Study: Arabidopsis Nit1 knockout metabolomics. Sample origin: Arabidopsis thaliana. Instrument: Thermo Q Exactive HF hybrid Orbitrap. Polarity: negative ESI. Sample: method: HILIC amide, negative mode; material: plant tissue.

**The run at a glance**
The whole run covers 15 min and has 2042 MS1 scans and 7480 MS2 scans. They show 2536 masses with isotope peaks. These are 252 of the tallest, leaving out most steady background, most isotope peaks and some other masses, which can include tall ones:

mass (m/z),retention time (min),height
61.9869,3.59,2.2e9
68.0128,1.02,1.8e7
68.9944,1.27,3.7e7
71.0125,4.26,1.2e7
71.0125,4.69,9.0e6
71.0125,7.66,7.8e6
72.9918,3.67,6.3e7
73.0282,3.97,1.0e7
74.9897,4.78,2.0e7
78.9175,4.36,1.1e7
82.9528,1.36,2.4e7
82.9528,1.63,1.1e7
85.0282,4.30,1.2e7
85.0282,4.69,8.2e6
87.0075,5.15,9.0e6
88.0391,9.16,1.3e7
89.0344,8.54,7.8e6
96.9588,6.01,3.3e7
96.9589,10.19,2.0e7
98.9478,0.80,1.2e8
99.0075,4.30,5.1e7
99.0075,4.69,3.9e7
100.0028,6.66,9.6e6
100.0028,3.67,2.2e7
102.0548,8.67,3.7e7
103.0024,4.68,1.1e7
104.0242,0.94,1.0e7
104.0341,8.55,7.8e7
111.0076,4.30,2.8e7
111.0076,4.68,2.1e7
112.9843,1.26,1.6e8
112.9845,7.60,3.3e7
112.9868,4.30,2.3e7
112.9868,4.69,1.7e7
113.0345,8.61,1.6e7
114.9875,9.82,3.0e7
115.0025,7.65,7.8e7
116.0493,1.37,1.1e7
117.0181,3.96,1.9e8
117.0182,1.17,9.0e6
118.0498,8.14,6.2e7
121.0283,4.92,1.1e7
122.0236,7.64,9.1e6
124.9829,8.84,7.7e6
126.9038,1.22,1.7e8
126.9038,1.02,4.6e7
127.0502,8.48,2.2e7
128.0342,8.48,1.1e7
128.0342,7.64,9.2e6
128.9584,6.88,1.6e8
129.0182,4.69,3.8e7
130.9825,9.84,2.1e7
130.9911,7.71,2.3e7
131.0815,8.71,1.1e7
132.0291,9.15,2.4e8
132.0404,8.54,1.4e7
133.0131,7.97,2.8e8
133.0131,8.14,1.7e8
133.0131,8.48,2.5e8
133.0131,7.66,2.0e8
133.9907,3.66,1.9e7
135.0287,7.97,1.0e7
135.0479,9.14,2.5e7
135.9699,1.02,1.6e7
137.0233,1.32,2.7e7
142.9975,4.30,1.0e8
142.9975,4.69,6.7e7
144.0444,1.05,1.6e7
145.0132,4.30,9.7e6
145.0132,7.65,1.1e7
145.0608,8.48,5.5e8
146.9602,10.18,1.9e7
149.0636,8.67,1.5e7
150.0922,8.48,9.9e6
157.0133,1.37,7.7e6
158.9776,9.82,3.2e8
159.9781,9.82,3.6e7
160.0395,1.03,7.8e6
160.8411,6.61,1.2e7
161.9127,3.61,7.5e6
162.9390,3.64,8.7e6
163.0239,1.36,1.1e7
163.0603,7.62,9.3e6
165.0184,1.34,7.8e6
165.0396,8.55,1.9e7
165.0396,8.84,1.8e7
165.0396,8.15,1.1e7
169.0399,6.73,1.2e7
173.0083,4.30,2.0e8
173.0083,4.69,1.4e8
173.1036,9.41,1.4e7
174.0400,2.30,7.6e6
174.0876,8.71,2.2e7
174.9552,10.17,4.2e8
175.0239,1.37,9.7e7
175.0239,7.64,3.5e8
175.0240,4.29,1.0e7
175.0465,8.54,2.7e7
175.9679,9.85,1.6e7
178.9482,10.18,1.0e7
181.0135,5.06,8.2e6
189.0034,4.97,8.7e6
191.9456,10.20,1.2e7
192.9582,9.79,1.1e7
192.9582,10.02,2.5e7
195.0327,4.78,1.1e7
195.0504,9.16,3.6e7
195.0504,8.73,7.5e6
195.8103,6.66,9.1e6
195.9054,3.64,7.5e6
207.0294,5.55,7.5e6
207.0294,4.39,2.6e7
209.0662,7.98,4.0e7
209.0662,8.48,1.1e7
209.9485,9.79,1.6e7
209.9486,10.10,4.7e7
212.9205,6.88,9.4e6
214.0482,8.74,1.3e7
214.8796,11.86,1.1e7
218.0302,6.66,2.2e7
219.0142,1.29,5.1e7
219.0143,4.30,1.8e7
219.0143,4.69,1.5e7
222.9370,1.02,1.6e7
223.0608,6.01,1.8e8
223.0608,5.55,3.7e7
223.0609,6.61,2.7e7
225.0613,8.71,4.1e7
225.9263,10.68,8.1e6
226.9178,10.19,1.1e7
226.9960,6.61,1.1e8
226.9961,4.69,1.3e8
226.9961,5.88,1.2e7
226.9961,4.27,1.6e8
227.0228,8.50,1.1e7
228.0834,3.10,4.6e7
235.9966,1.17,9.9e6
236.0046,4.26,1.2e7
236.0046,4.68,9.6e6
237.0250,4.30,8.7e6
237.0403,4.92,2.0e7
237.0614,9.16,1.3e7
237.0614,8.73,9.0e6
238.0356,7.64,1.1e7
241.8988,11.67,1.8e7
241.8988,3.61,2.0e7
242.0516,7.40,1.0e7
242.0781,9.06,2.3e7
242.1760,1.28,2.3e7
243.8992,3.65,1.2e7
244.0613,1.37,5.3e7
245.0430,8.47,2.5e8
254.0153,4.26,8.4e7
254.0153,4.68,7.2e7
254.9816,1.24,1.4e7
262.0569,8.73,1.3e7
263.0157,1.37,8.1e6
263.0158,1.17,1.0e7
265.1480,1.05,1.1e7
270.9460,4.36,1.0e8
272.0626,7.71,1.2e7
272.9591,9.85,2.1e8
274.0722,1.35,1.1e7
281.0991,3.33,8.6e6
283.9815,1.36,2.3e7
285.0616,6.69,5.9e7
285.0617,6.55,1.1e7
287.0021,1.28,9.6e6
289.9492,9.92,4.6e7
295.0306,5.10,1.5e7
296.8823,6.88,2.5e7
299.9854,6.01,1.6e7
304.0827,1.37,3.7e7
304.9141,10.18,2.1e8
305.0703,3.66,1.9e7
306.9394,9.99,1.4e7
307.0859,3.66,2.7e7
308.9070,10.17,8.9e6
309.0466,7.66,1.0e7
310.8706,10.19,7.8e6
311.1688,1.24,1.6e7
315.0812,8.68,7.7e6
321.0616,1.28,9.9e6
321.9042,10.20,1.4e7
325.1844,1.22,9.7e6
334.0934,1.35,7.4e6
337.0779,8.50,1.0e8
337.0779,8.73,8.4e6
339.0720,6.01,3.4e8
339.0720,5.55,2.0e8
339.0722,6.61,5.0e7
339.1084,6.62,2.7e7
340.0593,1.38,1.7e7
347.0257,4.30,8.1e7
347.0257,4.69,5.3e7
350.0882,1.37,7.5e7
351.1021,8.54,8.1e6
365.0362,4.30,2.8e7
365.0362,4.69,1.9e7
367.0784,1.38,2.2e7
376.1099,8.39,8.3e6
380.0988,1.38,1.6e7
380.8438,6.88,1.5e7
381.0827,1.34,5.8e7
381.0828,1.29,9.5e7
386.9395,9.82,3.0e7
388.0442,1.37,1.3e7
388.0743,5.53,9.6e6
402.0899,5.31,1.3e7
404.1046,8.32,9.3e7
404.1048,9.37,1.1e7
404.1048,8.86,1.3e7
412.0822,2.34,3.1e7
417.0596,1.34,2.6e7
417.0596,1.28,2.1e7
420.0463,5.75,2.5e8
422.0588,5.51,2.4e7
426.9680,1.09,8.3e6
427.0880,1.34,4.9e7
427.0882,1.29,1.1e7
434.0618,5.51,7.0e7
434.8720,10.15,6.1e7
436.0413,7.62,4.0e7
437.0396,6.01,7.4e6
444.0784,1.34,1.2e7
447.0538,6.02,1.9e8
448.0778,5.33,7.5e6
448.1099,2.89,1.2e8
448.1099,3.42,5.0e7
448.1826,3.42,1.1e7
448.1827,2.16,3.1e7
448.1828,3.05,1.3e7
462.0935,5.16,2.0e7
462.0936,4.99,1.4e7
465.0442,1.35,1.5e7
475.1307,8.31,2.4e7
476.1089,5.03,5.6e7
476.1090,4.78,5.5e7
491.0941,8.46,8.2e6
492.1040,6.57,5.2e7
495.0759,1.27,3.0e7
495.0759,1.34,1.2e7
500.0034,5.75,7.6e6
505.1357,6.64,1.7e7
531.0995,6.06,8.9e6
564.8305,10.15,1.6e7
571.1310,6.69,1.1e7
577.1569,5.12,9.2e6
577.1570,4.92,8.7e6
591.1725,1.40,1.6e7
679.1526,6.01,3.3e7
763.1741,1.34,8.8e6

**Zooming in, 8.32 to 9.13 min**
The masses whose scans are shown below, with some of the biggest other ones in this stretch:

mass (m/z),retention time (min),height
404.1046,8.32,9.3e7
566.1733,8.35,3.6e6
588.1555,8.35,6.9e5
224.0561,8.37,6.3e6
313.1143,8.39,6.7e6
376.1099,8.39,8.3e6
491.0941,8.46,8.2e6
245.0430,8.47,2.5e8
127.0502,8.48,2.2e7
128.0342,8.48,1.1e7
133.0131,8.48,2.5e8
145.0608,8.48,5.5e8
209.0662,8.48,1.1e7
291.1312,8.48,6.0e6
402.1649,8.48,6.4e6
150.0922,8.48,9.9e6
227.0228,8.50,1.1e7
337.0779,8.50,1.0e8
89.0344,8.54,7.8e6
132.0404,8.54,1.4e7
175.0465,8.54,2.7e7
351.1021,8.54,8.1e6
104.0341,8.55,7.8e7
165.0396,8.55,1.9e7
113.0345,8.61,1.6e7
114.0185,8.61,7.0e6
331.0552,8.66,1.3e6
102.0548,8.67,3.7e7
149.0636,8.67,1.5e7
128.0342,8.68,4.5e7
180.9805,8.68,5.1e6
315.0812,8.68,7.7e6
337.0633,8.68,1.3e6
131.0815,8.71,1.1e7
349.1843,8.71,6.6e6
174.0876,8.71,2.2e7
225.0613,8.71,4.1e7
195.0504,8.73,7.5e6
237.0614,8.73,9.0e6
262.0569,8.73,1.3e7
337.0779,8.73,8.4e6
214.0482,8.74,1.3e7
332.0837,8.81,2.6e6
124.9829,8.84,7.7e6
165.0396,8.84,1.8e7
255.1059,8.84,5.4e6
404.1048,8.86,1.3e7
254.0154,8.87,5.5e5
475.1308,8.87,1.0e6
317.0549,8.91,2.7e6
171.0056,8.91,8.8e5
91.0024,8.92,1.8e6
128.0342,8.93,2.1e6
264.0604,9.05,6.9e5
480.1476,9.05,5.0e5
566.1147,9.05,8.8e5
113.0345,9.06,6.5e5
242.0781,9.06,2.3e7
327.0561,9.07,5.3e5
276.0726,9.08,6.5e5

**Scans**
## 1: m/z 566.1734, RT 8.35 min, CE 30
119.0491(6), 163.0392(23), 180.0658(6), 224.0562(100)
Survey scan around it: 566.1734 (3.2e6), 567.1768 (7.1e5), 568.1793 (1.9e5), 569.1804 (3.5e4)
Ranked ion formulas (unconfirmed): C22H32NO16-, score 0.72. Top candidate: [M-H]- of C22H33NO16. If C22H32NO16-: fragment formulas: 224.0562 C10H10NO5-, 180.0658 C9H10NO3-, 163.0392 C9H7O3-, 119.0491 C8H7O-. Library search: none.

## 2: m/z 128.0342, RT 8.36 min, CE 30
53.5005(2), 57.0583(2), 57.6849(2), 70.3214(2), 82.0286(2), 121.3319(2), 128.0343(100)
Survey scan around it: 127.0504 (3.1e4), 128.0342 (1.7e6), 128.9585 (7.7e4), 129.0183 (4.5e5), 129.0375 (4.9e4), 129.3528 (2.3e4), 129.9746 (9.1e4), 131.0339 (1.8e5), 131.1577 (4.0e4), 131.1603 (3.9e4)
Ion formula C5H6NO3-; adduct and structure open. This scan alone may not settle the call.

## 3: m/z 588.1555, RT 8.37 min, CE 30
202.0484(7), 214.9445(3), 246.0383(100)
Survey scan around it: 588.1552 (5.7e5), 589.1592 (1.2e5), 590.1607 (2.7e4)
Ranked ion formulas (unconfirmed): C17H35NO19P-, score 0.15. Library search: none.

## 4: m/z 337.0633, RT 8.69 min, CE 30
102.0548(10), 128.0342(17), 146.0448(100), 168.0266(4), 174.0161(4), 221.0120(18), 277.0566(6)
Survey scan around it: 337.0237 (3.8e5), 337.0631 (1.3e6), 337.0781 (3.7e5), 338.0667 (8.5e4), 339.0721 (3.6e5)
Fragments with one fitting formula: 128.0342 C5H6NO3-, 102.0548 C4H8NO2-. Formula: undetermined. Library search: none.

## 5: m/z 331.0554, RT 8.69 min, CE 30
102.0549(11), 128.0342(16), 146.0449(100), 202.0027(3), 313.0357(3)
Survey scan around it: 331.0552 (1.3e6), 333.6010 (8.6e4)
Fragments with one fitting formula: 128.0342 C5H6NO3-, 102.0549 C4H8NO2-. Ranked ion formulas (unconfirmed): C8H16N2O10P-, score 0.22. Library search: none.

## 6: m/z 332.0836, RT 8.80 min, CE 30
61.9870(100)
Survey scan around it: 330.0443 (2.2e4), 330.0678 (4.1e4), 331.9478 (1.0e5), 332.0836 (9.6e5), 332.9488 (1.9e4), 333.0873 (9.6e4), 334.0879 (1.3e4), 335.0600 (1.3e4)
Ion formula C9H18NO12-; adduct and structure open. This scan alone may not settle the call.

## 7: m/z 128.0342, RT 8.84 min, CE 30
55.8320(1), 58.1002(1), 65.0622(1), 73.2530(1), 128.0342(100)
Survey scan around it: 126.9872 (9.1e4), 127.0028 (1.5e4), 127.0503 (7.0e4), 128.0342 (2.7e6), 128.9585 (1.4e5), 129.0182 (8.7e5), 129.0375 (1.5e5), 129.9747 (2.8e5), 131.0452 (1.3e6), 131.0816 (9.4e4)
Ion formula C5H6NO3-; adduct and structure open. This scan alone may not settle the call.

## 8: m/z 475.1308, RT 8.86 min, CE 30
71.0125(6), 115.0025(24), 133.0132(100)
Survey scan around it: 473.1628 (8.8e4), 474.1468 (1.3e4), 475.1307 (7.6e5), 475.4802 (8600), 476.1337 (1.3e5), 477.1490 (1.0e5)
Ion formula probably C16H27O16-.
Assigned peaks: m/z 71.0125 C3H3O2-; m/z 115.0025 C4H3O4-; m/z 133.0132 C4H5O5-

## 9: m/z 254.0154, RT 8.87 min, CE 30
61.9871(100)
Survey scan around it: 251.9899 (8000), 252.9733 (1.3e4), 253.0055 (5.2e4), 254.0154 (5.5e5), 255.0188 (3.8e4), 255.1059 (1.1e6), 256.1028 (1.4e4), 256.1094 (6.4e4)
Likely inorganic or metal-containing ion.

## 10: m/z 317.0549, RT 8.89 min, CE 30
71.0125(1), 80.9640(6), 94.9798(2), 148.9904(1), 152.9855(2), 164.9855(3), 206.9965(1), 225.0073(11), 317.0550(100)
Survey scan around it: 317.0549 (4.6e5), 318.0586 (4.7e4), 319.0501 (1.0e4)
Ranked ion formulas (unconfirmed): C9H17O10S-, score 0.80; C10H13N4O6S-, score 0.09. Top candidate: [M-H]- of C9H18O10S. If C9H17O10S-: assigned product ions: 225.0073 C6H9O7S-, 206.9965 C6H7O6S-, 164.9855 C4H5O5S-, 152.9855 C3H5O5S-, 148.9904 C4H5O4S-, 94.9798 CH3O3S-, 80.9640 HO3S-, 71.0125 C3H3O2-. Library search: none.

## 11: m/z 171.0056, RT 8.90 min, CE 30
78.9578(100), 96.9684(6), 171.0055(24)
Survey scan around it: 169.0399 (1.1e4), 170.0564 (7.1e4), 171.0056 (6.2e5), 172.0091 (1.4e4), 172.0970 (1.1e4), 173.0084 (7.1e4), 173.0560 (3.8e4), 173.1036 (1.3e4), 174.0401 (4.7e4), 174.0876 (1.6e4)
[M-H]- of C3H9O6P; best candidate, uncertain: Glycerol 3-phosphate, O=P(O)(O)OCC(O)CO.
Possible structures for C3H9O6P [M-H]- (probability): 0.53 Glycerol 3-phosphate, O=P(O)(O)OCC(O)CO; 0.23 Glycerol 2-phosphate, O=P(O)(O)OC(CO)CO; 0.24 other
Assigned peaks: m/z 78.9578 O3P- loss of C3H8O3; m/z 96.9684 H2O4P- loss of C3H6O2; m/z 171.0055 C3H8O6P- (precursor)

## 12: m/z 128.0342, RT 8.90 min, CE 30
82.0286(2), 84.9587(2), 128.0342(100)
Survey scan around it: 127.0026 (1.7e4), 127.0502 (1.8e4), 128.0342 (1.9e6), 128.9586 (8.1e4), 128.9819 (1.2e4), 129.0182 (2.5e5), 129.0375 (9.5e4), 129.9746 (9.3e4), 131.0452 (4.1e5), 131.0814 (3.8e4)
Ion formula C5H6NO3-; adduct and structure open. This scan alone may not settle the call.
Assigned peaks: m/z 82.0286 C4H4NO- loss of CH2O2; m/z 128.0342 C5H6NO3- (precursor)

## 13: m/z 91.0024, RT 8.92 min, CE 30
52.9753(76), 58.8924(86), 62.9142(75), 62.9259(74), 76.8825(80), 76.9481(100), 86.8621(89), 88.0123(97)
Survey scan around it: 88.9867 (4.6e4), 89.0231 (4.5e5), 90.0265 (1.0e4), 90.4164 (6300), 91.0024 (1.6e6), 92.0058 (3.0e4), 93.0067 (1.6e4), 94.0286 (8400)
Likely inorganic or metal-containing ion.

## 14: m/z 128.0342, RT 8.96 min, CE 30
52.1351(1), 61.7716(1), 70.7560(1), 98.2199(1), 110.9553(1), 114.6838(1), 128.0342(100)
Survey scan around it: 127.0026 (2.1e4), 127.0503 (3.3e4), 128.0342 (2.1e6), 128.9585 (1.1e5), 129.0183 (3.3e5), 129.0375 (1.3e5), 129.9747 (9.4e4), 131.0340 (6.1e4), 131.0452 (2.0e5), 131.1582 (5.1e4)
Ion formula probably C5H6NO3-. This scan alone may not settle the call.

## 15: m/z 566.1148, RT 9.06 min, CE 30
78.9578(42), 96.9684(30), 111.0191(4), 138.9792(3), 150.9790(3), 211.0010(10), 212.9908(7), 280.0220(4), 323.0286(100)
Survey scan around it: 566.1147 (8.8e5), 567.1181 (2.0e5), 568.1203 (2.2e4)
Ranked ion formulas (unconfirmed): C16H30N3O15P2-, score 0.30. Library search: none.

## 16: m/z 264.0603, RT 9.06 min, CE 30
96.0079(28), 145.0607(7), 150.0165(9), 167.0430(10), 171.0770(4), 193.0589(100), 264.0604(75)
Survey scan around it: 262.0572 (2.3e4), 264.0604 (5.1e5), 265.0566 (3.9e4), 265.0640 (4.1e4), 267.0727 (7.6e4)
Ranked ion formulas (unconfirmed): C11H10N3O5-, score 0.11. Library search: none.

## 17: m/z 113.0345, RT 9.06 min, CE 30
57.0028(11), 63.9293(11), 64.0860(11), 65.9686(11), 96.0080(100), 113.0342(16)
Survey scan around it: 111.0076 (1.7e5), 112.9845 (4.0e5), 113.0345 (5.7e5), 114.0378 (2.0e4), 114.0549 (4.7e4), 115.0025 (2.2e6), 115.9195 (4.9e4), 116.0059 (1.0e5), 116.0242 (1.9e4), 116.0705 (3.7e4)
Ion C4H5N2O2-, likely [M-H]- of C4H6N2O2; structure open. This scan alone may not settle the call.
Possible structures for C4H6N2O2 [M-H]- (probability): 0.11 3-Cyanoalanine, N#CCC(N)C(=O)O; 0.07 muscimol, NCc1cc(=O)[nH]o1; 0.06 3-amino-5-hydroxy-3,4-dihydropyrrol-2-one, NC1CC(O)=NC1=O; 0.05 2,5-Diketopiperazine, OC1=NCC(O)=NC1; 0.03 N#CCC(O)C(N)=O (in silico); 0.68 other
Assigned peaks: m/z 96.0080 C4H2NO2- loss of NH3; m/z 113.0342 C4H5N2O2- (precursor)

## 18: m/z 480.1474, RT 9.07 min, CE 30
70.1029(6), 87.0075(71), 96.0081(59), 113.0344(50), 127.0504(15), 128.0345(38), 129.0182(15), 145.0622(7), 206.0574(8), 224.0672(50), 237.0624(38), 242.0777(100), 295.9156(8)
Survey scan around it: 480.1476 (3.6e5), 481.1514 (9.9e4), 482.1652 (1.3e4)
Fragments with one fitting formula: 128.0345 C5H6NO3-, 96.0081 C4H2NO2-, 87.0075 C3H3O3-. Formula: undetermined. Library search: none.

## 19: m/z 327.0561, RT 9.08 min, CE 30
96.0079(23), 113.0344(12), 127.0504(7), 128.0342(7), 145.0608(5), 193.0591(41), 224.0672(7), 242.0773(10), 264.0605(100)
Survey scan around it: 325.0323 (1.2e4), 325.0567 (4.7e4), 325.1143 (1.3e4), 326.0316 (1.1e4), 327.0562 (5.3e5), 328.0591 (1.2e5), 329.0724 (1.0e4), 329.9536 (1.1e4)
Fragments with one fitting formula: 128.0342 C5H6NO3-. Ranked ion formulas (unconfirmed): C15H11N4O3S-, score 0.47. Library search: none.

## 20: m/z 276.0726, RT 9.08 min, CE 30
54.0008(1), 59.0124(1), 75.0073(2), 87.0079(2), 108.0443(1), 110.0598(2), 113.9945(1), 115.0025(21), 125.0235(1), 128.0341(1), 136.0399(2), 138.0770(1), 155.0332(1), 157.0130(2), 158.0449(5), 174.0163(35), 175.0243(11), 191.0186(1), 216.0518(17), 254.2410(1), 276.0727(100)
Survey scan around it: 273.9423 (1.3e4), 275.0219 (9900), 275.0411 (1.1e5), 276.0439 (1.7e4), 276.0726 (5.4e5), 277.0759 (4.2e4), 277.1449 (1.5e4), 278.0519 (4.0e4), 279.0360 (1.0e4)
Fragments with one fitting formula: 115.0025 C4H3O4-, 87.0079 C3H3O3-, 75.0073 C2H3O3-. Formula: undetermined. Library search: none.

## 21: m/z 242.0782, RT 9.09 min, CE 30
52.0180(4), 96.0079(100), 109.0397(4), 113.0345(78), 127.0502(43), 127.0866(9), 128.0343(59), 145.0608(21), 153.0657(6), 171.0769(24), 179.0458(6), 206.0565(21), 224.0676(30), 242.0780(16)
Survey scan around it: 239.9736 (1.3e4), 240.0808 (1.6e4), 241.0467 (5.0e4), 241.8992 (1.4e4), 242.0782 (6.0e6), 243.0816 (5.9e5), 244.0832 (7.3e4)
[M-H]- of C9H13N3O5, probably gamma-Glutamyl-beta-cyanoalanine, N#CCC(NC(=O)CCC(N)C(=O)O)C(=O)O. Likely class: Carboxylic acids and derivatives.
Possible structures for C9H13N3O5 [M-H]- (probability): 0.81 gamma-Glutamyl-beta-cyanoalanine, N#CCC(NC(=O)CCC(N)C(=O)O)C(=O)O; 0.19 other
Assigned peaks: m/z 96.0079 C4H2NO2- loss of C5H10N2O3; m/z 113.0345 C4H5N2O2- loss of C5H7NO3; m/z 127.0502 C5H7N2O2- loss of C4H5NO3; m/z 127.0866 C6H11N2O- loss of C3HNO4; m/z 128.0343 C5H6NO3- loss of C4H6N2O2; m/z 145.0608 C5H9N2O3- loss of C4H3NO2; m/z 153.0657 C7H9N2O2- loss of C2H3NO3; m/z 171.0769 C7H11N2O3- loss of C2HNO2; m/z 179.0458 C8H7N2O3- loss of CH5NO2; m/z 206.0565 C9H8N3O3- loss of 2 H2O; m/z 242.0780 C9H12N3O5- (precursor)

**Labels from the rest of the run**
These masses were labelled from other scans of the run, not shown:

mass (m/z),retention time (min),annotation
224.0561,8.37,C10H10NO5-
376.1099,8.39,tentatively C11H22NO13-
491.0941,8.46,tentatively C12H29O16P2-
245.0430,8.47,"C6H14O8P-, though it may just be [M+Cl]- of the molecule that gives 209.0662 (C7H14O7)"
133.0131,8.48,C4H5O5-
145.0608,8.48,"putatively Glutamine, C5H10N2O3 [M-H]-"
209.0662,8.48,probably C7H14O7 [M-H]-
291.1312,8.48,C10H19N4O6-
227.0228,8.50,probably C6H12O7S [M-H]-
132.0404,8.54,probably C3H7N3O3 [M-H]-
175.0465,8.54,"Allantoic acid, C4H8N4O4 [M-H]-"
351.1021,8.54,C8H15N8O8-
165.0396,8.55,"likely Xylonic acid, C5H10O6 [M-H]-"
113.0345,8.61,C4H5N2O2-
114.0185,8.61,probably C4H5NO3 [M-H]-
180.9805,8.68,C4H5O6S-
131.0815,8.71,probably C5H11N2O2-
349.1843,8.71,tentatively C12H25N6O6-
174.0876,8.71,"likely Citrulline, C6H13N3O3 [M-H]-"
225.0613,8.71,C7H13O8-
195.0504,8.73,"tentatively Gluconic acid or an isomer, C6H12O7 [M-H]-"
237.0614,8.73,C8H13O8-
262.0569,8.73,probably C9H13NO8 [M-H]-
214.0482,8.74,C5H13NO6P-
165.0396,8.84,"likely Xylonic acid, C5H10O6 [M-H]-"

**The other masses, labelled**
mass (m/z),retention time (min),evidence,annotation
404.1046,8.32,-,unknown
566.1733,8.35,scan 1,unknown
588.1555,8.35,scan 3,unknown
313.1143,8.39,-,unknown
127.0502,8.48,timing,probably [M-H-H2O]- of the molecule that gives 145.0608 (putatively Glutamine)
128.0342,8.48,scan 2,probably C5H6NO3-
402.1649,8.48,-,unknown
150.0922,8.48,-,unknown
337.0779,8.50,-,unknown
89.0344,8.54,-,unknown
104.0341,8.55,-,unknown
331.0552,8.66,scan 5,unknown
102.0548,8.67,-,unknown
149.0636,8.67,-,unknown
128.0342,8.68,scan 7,probably C5H6NO3-
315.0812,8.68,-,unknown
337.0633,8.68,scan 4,unknown
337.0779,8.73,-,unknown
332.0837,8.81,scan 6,probably C9H18NO12-
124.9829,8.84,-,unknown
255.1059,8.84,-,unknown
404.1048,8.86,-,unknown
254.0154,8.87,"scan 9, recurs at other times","probably an inorganic or metal-containing ion (perhaps background, or a peak's tail)"
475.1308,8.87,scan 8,tentatively C16H27O16-
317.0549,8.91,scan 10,unknown
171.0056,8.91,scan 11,"tentatively Glycerol 3-phosphate, C3H9O6P [M-H]-"
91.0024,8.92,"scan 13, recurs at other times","probably an inorganic or metal-containing ion (perhaps background, or a peak's tail)"
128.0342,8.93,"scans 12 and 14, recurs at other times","probably C5H6NO3- (perhaps background, or a peak's tail)"
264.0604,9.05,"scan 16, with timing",probably [M+Na-2H]- of the molecule that gives 242.0781 (likely gamma-Glutamyl-beta-cyanoalanine)
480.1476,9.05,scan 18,unknown
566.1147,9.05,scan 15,unknown
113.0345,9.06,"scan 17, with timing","C4H5N2O2-, probably an in-source fragment of the molecule that gives 242.0781 (likely gamma-Glutamyl-beta-cyanoalanine)"
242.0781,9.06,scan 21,"likely gamma-Glutamyl-beta-cyanoalanine, C9H13N3O5 [M-H]-"
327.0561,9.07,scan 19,unknown
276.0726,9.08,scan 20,unknown

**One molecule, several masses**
- At 8.48 min, 2 masses probably come from one molecule, putatively Glutamine (C5H10N2O3): 145.0608 [M-H]- and 127.0502 [M-H-H2O]-.
- At 9.06 min, 3 masses probably come from one molecule, likely gamma-Glutamyl-beta-cyanoalanine (C9H13N3O5): 242.0781 [M-H]-, 264.0604 [M+Na-2H]- and 113.0345 fragment.